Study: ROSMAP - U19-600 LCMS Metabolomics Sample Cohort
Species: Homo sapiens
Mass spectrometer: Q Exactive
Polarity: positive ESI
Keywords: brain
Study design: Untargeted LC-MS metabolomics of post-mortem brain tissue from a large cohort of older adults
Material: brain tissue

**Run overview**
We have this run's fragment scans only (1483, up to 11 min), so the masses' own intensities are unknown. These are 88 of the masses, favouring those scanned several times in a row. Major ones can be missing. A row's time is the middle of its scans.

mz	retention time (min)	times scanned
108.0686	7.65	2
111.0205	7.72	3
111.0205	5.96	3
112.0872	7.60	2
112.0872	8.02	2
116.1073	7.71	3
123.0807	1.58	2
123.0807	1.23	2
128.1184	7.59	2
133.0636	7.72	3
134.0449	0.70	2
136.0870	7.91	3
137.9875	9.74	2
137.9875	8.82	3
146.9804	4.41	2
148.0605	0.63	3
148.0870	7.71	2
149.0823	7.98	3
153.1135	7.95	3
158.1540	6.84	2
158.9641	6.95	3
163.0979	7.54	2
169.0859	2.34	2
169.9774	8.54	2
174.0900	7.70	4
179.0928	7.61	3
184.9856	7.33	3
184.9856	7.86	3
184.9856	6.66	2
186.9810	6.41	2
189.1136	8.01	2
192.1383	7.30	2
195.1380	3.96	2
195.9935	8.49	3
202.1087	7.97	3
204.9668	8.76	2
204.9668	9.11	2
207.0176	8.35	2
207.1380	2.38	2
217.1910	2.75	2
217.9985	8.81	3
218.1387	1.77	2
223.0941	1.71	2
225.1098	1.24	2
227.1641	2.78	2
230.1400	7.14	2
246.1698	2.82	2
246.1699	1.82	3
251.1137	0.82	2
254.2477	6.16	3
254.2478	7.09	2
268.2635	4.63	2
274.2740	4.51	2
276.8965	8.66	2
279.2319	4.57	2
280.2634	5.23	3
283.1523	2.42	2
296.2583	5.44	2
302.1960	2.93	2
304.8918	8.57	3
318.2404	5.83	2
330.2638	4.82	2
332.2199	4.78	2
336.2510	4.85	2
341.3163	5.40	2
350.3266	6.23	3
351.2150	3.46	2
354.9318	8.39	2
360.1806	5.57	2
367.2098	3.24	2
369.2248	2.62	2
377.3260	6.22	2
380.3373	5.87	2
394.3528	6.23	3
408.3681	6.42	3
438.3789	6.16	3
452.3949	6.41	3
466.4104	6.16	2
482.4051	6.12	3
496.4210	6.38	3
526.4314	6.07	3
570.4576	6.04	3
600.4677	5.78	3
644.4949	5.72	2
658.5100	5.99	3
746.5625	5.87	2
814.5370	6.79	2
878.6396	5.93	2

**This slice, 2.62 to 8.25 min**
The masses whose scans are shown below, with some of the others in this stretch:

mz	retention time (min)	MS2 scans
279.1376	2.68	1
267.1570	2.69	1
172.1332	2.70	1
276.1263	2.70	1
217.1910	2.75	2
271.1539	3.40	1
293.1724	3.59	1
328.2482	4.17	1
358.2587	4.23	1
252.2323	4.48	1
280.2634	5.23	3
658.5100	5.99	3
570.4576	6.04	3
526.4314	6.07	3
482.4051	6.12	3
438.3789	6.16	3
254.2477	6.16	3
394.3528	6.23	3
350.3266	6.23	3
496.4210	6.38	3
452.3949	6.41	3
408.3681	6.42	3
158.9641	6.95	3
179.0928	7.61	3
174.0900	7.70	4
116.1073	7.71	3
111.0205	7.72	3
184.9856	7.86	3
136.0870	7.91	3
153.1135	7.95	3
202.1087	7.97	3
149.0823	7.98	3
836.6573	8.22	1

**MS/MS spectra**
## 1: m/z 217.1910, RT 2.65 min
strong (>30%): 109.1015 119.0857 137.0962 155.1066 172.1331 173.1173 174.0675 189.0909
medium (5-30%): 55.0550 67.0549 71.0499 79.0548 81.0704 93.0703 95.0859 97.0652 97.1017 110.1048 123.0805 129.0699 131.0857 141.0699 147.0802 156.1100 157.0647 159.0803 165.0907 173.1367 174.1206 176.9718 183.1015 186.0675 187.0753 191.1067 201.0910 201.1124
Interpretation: Tentative composition C11H25N2O2+. Another ion of the same compound would help confirm this. Some main peaks are unassigned, so the spectrum may be mixed.

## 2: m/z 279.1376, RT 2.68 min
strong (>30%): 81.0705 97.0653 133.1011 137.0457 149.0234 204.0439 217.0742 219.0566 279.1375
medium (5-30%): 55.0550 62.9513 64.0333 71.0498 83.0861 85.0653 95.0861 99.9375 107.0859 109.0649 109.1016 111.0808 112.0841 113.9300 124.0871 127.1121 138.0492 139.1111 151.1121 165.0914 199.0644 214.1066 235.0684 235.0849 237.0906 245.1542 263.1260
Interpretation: Tentative composition C19H19O2+. Another ion of the same compound would help confirm this.

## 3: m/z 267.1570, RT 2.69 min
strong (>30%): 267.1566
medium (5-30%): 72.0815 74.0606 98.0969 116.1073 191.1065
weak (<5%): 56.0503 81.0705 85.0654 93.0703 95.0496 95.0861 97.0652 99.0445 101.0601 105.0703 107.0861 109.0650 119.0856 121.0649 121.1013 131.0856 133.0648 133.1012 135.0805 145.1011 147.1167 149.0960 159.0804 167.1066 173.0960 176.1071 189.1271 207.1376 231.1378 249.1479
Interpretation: Losses from the precursor: H2O to 249.1479. By mass alone: 149.0960 C10H13O+, 147.1167 C11H15+, 145.1011 C11H13+, 116.1073 C6H14NO+, 101.0601 C5H9O2+, 99.0445 C5H7O2+, 98.0969 C6H12N+, 97.0652 C6H9O+, 95.0861 C7H11+, 85.0654 C5H9O+, 81.0705 C6H9+, 74.0606 C3H8NO+. No confident formula. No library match.

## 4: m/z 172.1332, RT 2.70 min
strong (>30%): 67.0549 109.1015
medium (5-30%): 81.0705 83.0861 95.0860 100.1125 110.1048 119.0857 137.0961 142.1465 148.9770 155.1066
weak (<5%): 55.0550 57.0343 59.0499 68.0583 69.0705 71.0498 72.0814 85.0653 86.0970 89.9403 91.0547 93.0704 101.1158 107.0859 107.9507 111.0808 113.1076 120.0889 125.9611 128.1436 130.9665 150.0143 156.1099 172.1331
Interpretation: C9H18NO2+; most likely C9H14O2 as [M+NH4]+. No structure assigned. (p = 0.90).
Peak assignments:
67.0549 = C5H7+ loss of C4H11NO2
81.0705 = C6H9+ loss of C3H9NO2
83.0861 = C6H11+ loss of C3H7NO2
95.0860 = C7H11+ loss of C2H7NO2
109.1015 = C8H13+ loss of CH5NO2
119.0857 = C9H11+ loss of 2 H2O + NH3
137.0961 = C9H13O+ loss of H2O + NH3
155.1066 = C9H15O2+ loss of NH3
172.1331 = precursor

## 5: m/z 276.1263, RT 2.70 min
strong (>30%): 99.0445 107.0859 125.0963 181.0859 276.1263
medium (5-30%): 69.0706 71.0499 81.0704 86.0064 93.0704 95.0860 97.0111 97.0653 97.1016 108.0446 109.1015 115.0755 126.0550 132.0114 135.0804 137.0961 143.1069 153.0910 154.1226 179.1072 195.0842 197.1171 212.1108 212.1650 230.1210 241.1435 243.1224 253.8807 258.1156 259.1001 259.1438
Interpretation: Tentatively 2-(7-carboxyheptyl)-1,3-thiazolidine-4-carboxylic acid, O=C(O)CCCCCCCC1NC(C(=O)O)CS1 (C12H21NO4S, [M+H]+). (p = 0.53).
Possible structures for C12H21NO4S [M+H]+ (probability):
2-(7-carboxyheptyl)-1,3-thiazolidine-4-carboxylic acid, O=C(O)CCCCCCCC1NC(C(=O)O)CS1 0.53
not listed 0.47
Peak assignments:
69.0706 = C5H9+
71.0499 = C4H7O+
81.0704 = C6H9+ loss of C6H13NO4S
86.0064 = C3H4NS+ loss of C9H18O4
93.0704 = C7H9+ loss of C5H13NO4S
95.0860 = C7H11+ loss of C5H11NO4S
97.0111 = C5H5S+ loss of C7H17NO4
97.0653 = C6H9O+ loss of C6H13NO3S
97.1016 = C7H13+ loss of C5H9NO4S
99.0445 = C5H7O2+ loss of C7H15NO2S
107.0859 = C8H11+ loss of C4H11NO4S
108.0446 = C6H6NO+
109.1015 = C8H13+ loss of C4H9NO4S
115.0755 = C6H11O2+ loss of C6H11NO2S
125.0963 = C8H13O+ loss of C4H9NO3S
126.0550 = C6H8NO2+ loss of C6H14O2S
132.0114 = C4H6NO2S+ loss of C8H16O2
135.0804 = C9H11O+
137.0961 = C9H13O+ loss of C3H9NO3S
143.1069 = C8H15O2+ loss of C4H7NO2S
153.0910 = C9H13O2+ loss of C3H9NO2S
154.1226 = C9H16NO+ loss of C3H6O3S
179.1072 = C11H15O2+
181.0859 = C10H13O3+
195.0842 = C11H15OS+
197.1171 = C11H17O3+ loss of CH5NOS
212.1108 = C11H18NOS+ loss of CH2O2 + H2O
212.1650 = C12H22NO2+ loss of O2S
230.1210 = C11H20NO2S+ loss of CH2O2
258.1156 = C12H20NO3S+ loss of H2O
259.1001 = C12H19O4S+ loss of NH3
276.1263 = precursor

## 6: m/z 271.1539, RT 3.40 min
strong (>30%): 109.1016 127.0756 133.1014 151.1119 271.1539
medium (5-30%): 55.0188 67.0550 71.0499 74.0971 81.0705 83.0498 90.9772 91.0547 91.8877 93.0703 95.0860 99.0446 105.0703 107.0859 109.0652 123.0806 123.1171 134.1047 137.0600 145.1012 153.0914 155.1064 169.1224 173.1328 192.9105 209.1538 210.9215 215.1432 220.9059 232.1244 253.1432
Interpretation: Composition C14H23O5+; not identified further. A better scan would help confirm this. (p = 0.97).
Peak assignments:
55.0188 = C3H3O+
67.0550 = C5H7+
71.0499 = C4H7O+
81.0705 = C6H9+ loss of C8H14O5
83.0498 = C5H7O+ loss of C9H16O4
91.0547 = C7H7+ loss of C7H16O5
93.0703 = C7H9+ loss of C7H14O5
95.0860 = C7H11+ loss of C7H12O5
99.0446 = C5H7O2+ loss of C9H16O3
105.0703 = C8H9+ loss of C6H14O5
107.0859 = C8H11+ loss of C6H12O5
109.0652 = C7H9O+ loss of C7H14O4
109.1016 = C8H13+ loss of C6H10O5
123.0806 = C8H11O+ loss of C6H12O4
123.1171 = C9H15+ loss of C5H8O5
127.0756 = C7H11O2+ loss of C7H12O3
133.1014 = C10H13+ loss of C4H10O5
137.0600 = C8H9O2+ loss of C6H14O3
145.1012 = C11H13+
151.1119 = C10H15O+ loss of C4H8O4
153.0914 = C9H13O2+ loss of C5H10O3
155.1064 = C9H15O2+ loss of C5H8O3
169.1224 = C10H17O2+ loss of C4H6O3
173.1328 = C13H17+
209.1538 = C13H21O2+ loss of CH2O3
253.1432 = C14H21O4+ loss of H2O
271.1539 = precursor

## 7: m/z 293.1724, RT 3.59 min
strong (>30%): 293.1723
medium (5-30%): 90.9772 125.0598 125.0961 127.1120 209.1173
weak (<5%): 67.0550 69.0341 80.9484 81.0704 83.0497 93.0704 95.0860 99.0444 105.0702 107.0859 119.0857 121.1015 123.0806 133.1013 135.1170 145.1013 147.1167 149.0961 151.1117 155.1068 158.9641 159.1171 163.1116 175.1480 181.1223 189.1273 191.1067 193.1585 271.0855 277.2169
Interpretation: Tentative composition C15H26NaO4+. The call may need more than this one scan. (p = 0.61).
Peak assignments:
67.0550 = C5H7+
69.0341 = C4H5O+
81.0704 = C6H9+
83.0497 = C5H7O+
93.0704 = C7H9+
95.0860 = C7H11+ loss of C8H15NaO4
99.0444 = C5H7O2+ loss of C10H19NaO2
105.0702 = C8H9+
107.0859 = C8H11+ loss of C7H15NaO4
119.0857 = C9H11+
121.1015 = C9H13+ loss of C6H13NaO4
123.0806 = C8H11O+ loss of C7H15NaO3
125.0598 = C7H9O2+ loss of C8H17NaO2
125.0961 = C8H13O+ loss of C7H13NaO3
127.1120 = C8H15O+ loss of C7H11NaO3
133.1013 = C10H13+
135.1170 = C10H15+ loss of C5H11NaO4
145.1013 = C11H13+
147.1167 = C11H15+
149.0961 = C10H13O+
151.1117 = C10H15O+ loss of C5H11NaO3
155.1068 = C9H15O2+ loss of C6H11NaO2
159.1171 = C12H15+
163.1116 = C11H15O+
175.1480 = C13H19+
181.1223 = C11H17O2+ loss of C4H9NaO2
189.1273 = C13H17O+
191.1067 = C12H15O2+
193.1585 = C13H21O+ loss of C2H5NaO3
209.1173 = C12H17O3+
293.1723 = precursor

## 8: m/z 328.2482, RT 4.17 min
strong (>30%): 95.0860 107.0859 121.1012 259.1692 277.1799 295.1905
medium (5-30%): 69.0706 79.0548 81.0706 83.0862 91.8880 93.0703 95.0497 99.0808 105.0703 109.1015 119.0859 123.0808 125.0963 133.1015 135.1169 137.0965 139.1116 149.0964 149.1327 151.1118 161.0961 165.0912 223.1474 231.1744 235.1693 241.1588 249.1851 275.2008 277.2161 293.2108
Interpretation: Tentative composition C18H34NO4+. (p = 0.55).
Peak assignments:
69.0706 = C5H9+
79.0548 = C6H7+
81.0706 = C6H9+
83.0862 = C6H11+
93.0703 = C7H9+
95.0497 = C6H7O+
95.0860 = C7H11+
99.0808 = C6H11O+
105.0703 = C8H9+
107.0859 = C8H11+
109.1015 = C8H13+
119.0859 = C9H11+
121.1012 = C9H13+
123.0808 = C8H11O+
125.0963 = C8H13O+
133.1015 = C10H13+
135.1169 = C10H15+ loss of C8H19NO4
137.0965 = C9H13O+ loss of C9H21NO3
139.1116 = C9H15O+ loss of C9H19NO3
149.0964 = C10H13O+
149.1327 = C11H17+ loss of C7H17NO4
151.1118 = C10H15O+ loss of C8H19NO3
161.0961 = C11H13O+
165.0912 = C10H13O2+
231.1744 = C16H23O+
235.1693 = C15H23O2+
249.1851 = C16H25O2+
275.2008 = C18H27O2+ loss of 2 H2O + NH3
293.2108 = C18H29O3+ loss of H2O + NH3

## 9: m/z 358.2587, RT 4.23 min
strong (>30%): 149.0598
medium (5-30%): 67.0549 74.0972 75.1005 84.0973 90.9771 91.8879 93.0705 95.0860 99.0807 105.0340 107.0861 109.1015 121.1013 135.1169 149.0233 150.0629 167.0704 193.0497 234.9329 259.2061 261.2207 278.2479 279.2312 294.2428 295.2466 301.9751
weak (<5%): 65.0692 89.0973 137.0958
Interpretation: Tentative composition C19H36NO5+. (p = 0.78).
Peak assignments:
67.0549 = C5H7+
74.0972 = C4H12N+
93.0705 = C7H9+
95.0860 = C7H11+
99.0807 = C6H11O+
105.0340 = C7H5O+
107.0861 = C8H11+
109.1015 = C8H13+
121.1013 = C9H13+
135.1169 = C10H15+
137.0958 = C9H13O+
149.0233 = C8H5O3+
149.0598 = C9H9O2+
167.0704 = C9H11O3+
259.2061 = C18H27O+
278.2479 = C18H32NO+ loss of CH4O4
294.2428 = C18H32NO2+ loss of CH2O2 + H2O

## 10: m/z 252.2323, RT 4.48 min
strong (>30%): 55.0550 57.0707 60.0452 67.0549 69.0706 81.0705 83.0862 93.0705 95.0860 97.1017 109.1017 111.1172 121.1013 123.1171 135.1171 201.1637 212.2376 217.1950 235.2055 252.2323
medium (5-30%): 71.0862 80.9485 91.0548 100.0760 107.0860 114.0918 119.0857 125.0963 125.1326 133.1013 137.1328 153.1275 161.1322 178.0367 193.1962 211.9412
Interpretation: Tentatively the lipid FA 16:2 amide (C16H29NO, [M+H]+). (p = 0.52).
Peak assignments:
55.0550 = C4H7+ loss of C12H23NO
57.0707 = C4H9+ loss of C12H21NO
60.0452 = C2H6NO+ loss of C14H24
67.0549 = C5H7+ loss of C11H23NO
69.0706 = C5H9+ loss of C11H21NO
71.0862 = C5H11+ loss of C11H19NO
81.0705 = C6H9+ loss of C10H21NO
83.0862 = C6H11+ loss of C10H19NO
91.0548 = C7H7+
93.0705 = C7H9+ loss of C9H21NO
95.0860 = C7H11+ loss of C9H19NO
97.1017 = C7H13+ loss of C9H17NO
100.0760 = C5H10NO+ loss of C11H20
107.0860 = C8H11+ loss of C8H19NO
109.1017 = C8H13+ loss of C8H17NO
111.1172 = C8H15+ loss of C8H15NO
114.0918 = C6H12NO+ loss of C10H18
119.0857 = C9H11+
121.1013 = C9H13+ loss of C7H17NO
123.1171 = C9H15+ loss of C7H15NO
125.0963 = C8H13O+ loss of C8H17N
125.1326 = C9H17+ loss of C7H13NO
133.1013 = C10H13+
135.1171 = C10H15+ loss of C6H15NO
137.1328 = C10H17+ loss of C6H13NO
153.1275 = C10H17O+ loss of C6H13N
193.1962 = C14H25+ loss of C2H5NO
217.1950 = C16H25+ loss of H2O + NH3
235.2055 = C16H27O+ loss of NH3
252.2323 = precursor

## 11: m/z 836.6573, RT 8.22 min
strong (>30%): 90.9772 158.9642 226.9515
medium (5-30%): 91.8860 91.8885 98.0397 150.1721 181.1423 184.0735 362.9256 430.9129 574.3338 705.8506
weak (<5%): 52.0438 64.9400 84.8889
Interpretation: Composition C47H91NNaO9+; not identified further. Another ion of the same compound would help confirm this. Some main peaks are unassigned, so the spectrum may be mixed.

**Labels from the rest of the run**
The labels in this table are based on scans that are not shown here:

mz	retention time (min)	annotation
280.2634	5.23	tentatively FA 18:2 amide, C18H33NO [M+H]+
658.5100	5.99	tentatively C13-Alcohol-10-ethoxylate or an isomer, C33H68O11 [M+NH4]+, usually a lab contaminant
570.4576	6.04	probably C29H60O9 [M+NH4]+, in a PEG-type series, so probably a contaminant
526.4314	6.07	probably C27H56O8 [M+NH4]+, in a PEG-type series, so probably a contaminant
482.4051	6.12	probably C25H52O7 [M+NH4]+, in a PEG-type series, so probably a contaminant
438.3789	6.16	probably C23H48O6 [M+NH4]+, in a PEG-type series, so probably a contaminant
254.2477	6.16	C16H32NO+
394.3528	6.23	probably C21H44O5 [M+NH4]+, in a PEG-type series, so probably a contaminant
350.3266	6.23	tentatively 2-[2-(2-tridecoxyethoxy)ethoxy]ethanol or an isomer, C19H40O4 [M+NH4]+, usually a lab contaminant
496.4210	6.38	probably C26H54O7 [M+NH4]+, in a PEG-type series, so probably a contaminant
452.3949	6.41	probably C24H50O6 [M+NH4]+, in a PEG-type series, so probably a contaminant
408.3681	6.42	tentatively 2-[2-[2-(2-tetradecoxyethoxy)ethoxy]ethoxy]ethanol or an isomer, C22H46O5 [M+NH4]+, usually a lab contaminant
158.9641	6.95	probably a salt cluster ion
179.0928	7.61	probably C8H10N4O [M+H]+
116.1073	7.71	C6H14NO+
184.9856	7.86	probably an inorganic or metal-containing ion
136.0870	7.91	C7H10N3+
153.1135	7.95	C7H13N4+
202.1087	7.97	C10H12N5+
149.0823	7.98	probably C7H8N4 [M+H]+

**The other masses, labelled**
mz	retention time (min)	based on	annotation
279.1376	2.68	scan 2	tentatively C19H19O2+
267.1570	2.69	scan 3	unknown
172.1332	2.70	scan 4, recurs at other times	probably C9H14O2 [M+NH4]+ (perhaps background, or a peak's tail)
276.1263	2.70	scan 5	tentatively 2-(7-carboxyheptyl)-1,3-thiazolidine-4-carboxylic acid, C12H21NO4S [M+H]+
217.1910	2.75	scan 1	tentatively C11H25N2O2+ (the spectrum may be mixed)
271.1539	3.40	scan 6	probably C14H23O5+
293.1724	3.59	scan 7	tentatively C15H26NaO4+
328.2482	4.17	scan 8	tentatively C18H34NO4+
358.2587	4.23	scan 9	tentatively C19H36NO5+
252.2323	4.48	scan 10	tentatively FA 16:2 amide, C16H29NO [M+H]+
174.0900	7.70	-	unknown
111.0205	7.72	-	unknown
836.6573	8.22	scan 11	probably C47H91NNaO9+ (the spectrum may be mixed)